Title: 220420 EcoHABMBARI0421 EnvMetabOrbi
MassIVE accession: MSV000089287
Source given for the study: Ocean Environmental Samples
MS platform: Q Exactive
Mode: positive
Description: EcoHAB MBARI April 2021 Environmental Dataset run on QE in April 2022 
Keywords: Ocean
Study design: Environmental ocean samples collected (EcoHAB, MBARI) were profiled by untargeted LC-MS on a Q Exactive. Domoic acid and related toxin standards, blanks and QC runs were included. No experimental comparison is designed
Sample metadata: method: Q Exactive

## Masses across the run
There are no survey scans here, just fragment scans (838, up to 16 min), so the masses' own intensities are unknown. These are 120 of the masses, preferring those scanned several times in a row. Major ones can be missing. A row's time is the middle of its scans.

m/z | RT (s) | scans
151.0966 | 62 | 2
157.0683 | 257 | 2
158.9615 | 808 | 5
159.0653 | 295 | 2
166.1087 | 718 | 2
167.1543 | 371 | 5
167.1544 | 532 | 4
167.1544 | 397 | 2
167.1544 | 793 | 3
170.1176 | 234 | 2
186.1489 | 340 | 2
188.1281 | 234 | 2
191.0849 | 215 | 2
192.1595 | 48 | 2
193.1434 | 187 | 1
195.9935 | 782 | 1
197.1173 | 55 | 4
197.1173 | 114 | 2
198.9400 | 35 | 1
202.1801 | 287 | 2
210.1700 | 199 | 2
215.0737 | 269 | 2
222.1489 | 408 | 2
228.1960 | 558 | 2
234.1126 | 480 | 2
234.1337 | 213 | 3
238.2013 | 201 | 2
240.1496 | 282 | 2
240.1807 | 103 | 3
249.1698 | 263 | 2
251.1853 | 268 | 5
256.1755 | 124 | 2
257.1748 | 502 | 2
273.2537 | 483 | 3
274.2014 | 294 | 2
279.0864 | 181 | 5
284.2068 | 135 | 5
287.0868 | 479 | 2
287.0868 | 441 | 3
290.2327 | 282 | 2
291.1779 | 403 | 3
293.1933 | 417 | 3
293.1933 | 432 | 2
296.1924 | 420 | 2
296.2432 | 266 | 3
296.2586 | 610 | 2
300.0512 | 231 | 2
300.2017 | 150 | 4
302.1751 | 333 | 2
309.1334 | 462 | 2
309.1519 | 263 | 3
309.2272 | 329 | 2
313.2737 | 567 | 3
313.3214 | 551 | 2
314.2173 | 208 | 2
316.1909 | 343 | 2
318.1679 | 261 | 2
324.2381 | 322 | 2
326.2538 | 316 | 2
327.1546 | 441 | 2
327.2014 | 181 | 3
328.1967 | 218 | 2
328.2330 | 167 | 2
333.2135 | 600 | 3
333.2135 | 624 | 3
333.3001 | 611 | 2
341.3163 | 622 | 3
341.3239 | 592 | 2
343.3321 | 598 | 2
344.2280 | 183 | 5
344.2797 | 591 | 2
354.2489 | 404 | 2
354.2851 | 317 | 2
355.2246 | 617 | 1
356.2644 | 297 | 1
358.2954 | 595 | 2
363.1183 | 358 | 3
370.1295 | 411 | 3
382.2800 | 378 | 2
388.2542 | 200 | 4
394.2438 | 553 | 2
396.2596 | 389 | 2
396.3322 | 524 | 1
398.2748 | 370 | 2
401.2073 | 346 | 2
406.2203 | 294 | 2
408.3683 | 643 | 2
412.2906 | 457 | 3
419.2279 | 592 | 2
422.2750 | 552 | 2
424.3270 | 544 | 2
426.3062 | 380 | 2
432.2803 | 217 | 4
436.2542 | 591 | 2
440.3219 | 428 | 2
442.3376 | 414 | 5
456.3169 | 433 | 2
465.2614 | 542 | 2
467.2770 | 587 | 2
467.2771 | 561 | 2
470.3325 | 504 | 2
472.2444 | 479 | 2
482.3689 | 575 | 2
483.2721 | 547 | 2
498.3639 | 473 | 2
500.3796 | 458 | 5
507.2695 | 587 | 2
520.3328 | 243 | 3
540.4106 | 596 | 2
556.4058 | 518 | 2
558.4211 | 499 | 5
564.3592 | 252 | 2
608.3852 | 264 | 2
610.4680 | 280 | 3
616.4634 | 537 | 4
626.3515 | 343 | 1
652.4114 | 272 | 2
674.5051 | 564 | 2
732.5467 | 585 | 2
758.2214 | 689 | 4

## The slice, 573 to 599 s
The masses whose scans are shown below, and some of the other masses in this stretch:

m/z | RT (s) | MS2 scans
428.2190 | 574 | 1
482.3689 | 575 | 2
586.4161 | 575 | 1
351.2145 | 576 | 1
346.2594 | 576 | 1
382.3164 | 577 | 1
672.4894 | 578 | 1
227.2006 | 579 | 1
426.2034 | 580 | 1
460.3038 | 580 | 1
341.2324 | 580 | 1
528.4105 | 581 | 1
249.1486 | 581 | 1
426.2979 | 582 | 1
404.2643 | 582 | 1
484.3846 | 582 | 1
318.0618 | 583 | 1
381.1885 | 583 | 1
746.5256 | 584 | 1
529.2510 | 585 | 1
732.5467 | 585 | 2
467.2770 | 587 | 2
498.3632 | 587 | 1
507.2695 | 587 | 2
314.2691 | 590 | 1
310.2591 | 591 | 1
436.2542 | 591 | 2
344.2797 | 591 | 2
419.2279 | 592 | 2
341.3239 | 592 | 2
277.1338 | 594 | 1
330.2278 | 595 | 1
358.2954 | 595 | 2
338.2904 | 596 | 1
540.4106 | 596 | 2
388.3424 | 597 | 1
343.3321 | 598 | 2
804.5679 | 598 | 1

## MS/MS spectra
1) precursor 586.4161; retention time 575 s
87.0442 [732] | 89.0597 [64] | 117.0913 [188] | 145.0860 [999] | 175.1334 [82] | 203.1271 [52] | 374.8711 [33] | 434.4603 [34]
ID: Likely formula C28H56O11 ([M+NH4]+, ion C28H60NO11+). Estimated probability 0.91.

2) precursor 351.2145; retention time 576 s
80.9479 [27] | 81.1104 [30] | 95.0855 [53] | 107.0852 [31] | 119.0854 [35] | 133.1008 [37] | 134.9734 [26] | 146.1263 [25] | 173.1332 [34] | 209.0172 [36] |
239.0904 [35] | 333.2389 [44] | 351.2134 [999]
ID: Ion formula C18H32NaO5+; adduct and structure open. Another ion of the same compound would help confirm this.

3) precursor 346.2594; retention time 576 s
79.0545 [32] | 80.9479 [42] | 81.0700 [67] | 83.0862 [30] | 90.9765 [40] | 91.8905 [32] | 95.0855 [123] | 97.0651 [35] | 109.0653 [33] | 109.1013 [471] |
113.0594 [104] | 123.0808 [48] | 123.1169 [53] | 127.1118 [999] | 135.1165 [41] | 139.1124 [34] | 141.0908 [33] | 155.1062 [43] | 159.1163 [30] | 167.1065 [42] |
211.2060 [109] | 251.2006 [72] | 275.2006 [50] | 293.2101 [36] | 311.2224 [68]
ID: Likely formula C18H32O5 ([M+NH4]+, ion C18H36NO5+). Estimated probability 0.72.

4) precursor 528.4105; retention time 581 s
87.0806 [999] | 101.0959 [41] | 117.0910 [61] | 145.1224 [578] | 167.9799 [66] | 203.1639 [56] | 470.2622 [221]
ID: Likely formula C26H54O9 ([M+NH4]+, ion C26H58NO9+). Estimated probability 0.93.
Structure candidates for C26H54O9 [M+NH4]+, most likely first:
CCOCC(C)OCC(C)OCC(C)OCC(C)OCC(C)OCC(C)OCC(C)OCC(C)O 0.34
CCOC(C)COC(C)COC(C)COC(C)COC(C)COC(C)COC(C)COC(C)CO 0.11
CCC(C)C(O)OCCCOCCCOCCCOCCCOCCCOCCCOCCCO 0.04
not listed 0.51

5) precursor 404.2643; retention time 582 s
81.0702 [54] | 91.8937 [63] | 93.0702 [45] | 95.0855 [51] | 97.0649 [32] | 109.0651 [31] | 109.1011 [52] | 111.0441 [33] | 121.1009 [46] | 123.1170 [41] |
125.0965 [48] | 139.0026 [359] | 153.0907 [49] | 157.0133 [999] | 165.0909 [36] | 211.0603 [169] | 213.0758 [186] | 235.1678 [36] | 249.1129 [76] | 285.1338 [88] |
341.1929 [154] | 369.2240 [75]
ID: Fragments with one fitting formula: 157.0133 C6H5O5+, 109.1011 C8H13+, 95.0855 C7H11+, 81.0702 C6H9+.

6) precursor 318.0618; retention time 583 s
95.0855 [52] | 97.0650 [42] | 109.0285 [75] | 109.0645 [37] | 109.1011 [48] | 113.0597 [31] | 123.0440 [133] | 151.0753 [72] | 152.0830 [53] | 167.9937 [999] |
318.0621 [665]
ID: Best ion formula, uncertain: C16H16NO2S2+. Estimated probability 0.58.

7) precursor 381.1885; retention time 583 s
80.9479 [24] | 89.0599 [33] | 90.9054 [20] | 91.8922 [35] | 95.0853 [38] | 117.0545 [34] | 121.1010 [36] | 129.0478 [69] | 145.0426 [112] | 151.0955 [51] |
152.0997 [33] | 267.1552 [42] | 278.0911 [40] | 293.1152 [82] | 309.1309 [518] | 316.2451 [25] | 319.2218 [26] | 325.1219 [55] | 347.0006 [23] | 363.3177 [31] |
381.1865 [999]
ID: Best ion formula, uncertain: C18H30NaO7+. Estimated probability 0.59.
Structure candidates for C18H30O7 [M+Na]+, most likely first:
CCC(O)COC(=O)C1C2CC(C(C)C2C)C1C(=O)OCC(O)CO 0.11
not listed 0.89

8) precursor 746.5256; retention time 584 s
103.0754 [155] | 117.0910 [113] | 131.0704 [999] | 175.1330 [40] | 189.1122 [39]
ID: Likely formula C36H72O14 ([M+NH4]+, ion C36H76NO14+). Estimated probability 0.74.
Structure candidates for C36H72O14 [M+NH4]+, most likely first:
CC(O)COC(C)COC(C)COC(C)COC(C)COC(C)COC(C)COC(C)COC(C)COC(C)COC(C)COC(C)C(=O)O (in silico) 0.10
CC(O)COC(C)COC(C)COC(C)COC(C)COC(C)COC(C)COC(C)COC(C)COC(C)COC(C)COCCC(=O)O 0.05
not listed 0.85

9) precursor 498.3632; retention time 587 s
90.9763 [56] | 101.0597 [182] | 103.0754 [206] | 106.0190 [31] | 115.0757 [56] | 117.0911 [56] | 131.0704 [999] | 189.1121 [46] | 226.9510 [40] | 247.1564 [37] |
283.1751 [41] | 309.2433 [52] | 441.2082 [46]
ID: Fragments with one fitting formula: 131.0704 C6H11O3+, 117.0911 C6H13O2+, 115.0757 C6H11O2+, 103.0754 C5H11O2+, 101.0597 C5H9O2+. Tentative formulas, best first: C24H52NO9+ 0.66. The first would be C24H48O9 as [M+NH4]+.

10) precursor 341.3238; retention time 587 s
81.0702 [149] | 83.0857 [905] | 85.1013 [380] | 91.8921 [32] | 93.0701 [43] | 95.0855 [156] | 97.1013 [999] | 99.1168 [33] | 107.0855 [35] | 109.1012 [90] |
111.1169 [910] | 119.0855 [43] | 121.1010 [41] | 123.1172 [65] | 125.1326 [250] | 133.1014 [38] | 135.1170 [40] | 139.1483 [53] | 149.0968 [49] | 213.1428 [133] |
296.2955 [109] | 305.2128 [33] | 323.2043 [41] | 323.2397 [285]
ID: Likely formula C22H44S ([M+H]+, ion C22H45S+). Estimated probability 0.82.

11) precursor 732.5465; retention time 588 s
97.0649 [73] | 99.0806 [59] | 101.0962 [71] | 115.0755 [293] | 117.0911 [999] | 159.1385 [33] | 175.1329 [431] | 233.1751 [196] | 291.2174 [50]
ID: Likely PPG (12), CC(O)COC(C)COC(C)COC(C)COC(C)COC(C)COC(C)COC(C)COC(C)COC(C)COC(C)COC(C)CO (C36H74O13, [M+NH4]+). Estimated probability 0.89. Class: Organooxygen compounds.
Structure candidates for C36H74O13 [M+NH4]+, most likely first:
PPG (12), CC(O)COC(C)COC(C)COC(C)COC(C)COC(C)COC(C)COC(C)COC(C)COC(C)COC(C)COC(C)CO 0.89
not listed 0.11

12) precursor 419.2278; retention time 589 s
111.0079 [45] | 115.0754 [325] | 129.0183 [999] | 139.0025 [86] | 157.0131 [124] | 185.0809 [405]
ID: Tentatively CCCCOC(=O)COC(=O)CC(O)(CC(=O)OCCCC)C(=O)OCCCC or a related isomer (C20H34O9, [M+H]+). Estimated probability 0.51.

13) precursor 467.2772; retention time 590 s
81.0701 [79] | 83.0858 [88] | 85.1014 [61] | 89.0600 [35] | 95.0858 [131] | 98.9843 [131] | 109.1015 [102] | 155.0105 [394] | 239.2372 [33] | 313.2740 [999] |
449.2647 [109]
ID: Best ion formula, uncertain: C22H44O8P+. Estimated probability 0.68.

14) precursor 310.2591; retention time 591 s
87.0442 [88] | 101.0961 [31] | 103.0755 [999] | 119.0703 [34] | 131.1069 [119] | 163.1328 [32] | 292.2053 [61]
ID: Fragments with one fitting formula: 103.0755 C5H11O2+, 87.0442 C4H7O2+.

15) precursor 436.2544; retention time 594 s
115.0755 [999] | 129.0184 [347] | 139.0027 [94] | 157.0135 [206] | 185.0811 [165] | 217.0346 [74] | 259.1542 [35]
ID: Appears at about the same time as scan 12, and together they fit one molecule, C20H34O9, as [M+H]+ there and [M+NH4]+ here. Tentatively CCCCOC(=O)COC(=O)CC(O)(CC(=O)OCCCC)C(=O)OCCCC or a related isomer (C20H34O9, [M+NH4]+). Estimated probability 0.52. Class: Carboxylic acids and derivatives.

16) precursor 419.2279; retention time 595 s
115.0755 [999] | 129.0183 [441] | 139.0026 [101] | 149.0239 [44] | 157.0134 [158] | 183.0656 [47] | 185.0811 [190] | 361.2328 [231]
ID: Tentatively CCCCOC(=O)COC(=O)CC(O)(CC(=O)OCCCC)C(=O)OCCCC or a related isomer (C20H34O9, [M+H]+). Estimated probability 0.51.

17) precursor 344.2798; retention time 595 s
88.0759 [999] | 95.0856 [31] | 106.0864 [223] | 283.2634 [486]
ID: Ion formula C19H38NO4+; adduct and structure open. Estimated probability 1.00.

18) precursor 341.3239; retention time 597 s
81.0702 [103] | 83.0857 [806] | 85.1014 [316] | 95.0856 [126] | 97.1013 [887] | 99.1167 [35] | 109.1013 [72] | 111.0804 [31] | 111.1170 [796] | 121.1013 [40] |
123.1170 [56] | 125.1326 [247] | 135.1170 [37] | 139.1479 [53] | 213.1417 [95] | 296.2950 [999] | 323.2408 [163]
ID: Likely formula C22H44S ([M+H]+, ion C22H45S+). Estimated probability 0.81.

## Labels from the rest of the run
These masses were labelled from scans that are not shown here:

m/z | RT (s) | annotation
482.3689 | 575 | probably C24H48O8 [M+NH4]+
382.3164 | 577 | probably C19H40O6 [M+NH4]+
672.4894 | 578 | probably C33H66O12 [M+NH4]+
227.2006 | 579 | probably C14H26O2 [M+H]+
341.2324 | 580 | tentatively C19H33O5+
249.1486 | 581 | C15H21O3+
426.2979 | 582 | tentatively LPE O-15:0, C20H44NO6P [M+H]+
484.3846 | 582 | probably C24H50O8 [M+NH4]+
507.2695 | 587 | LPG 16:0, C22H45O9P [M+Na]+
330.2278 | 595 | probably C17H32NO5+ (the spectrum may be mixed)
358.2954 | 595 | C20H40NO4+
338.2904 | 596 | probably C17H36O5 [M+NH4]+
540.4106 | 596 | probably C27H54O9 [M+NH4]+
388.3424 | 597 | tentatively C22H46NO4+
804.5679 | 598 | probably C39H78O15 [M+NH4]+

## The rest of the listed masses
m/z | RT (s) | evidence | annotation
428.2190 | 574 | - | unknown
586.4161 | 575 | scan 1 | probably C28H56O11 [M+NH4]+
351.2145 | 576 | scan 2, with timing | probably [M+Na]+ of the molecule that gives 346.2594 (C18H32O5)
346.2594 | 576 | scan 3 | probably C18H32O5 [M+NH4]+
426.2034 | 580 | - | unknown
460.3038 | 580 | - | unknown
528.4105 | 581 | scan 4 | probably C26H54O9 [M+NH4]+
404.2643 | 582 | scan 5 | unknown
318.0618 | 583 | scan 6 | tentatively C16H16NO2S2+
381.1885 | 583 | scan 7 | tentatively C18H30NaO7+
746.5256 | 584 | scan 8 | probably C36H72O14 [M+NH4]+
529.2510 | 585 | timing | probably [M+2Na-H]+ of the molecule that gives 507.2695 (LPG 16:0)
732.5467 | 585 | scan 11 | likely PPG (12), C36H74O13 [M+NH4]+, usually a lab contaminant
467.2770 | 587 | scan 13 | tentatively C22H44O8P+
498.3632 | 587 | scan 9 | unknown
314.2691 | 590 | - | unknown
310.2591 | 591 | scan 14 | unknown
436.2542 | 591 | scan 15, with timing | probably [M+NH4]+ of the molecule that gives 419.2279 (C20H34O9), usually a lab contaminant
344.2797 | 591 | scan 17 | C19H38NO4+
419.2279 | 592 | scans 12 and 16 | tentatively CCCCOC(=O)COC(=O)CC(O)(CC(=O)OCCCC)C(=O)OCCCC or an isomer, C20H34O9 [M+H]+, usually a lab contaminant
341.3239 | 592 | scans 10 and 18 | probably C22H44S [M+H]+
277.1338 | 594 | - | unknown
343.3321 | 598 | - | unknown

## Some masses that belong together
- At 576 s, 2 masses probably come from one molecule, C18H32O5: 346.2594 [M+NH4]+ and 351.2145 [M+Na]+.
- At 587 s, 2 masses probably come from one molecule, LPG 16:0 (C22H45O9P): 507.2695 [M+Na]+ and 529.2510 [M+2Na-H]+.
- At 592 s, 2 masses probably come from one molecule, tentatively CCCCOC(=O)COC(=O)CC(O)(CC(=O)OCCCC)C(=O)OCCCC or an isomer (C20H34O9), usually a lab contaminant: 419.2279 [M+H]+ and 436.2542 [M+NH4]+.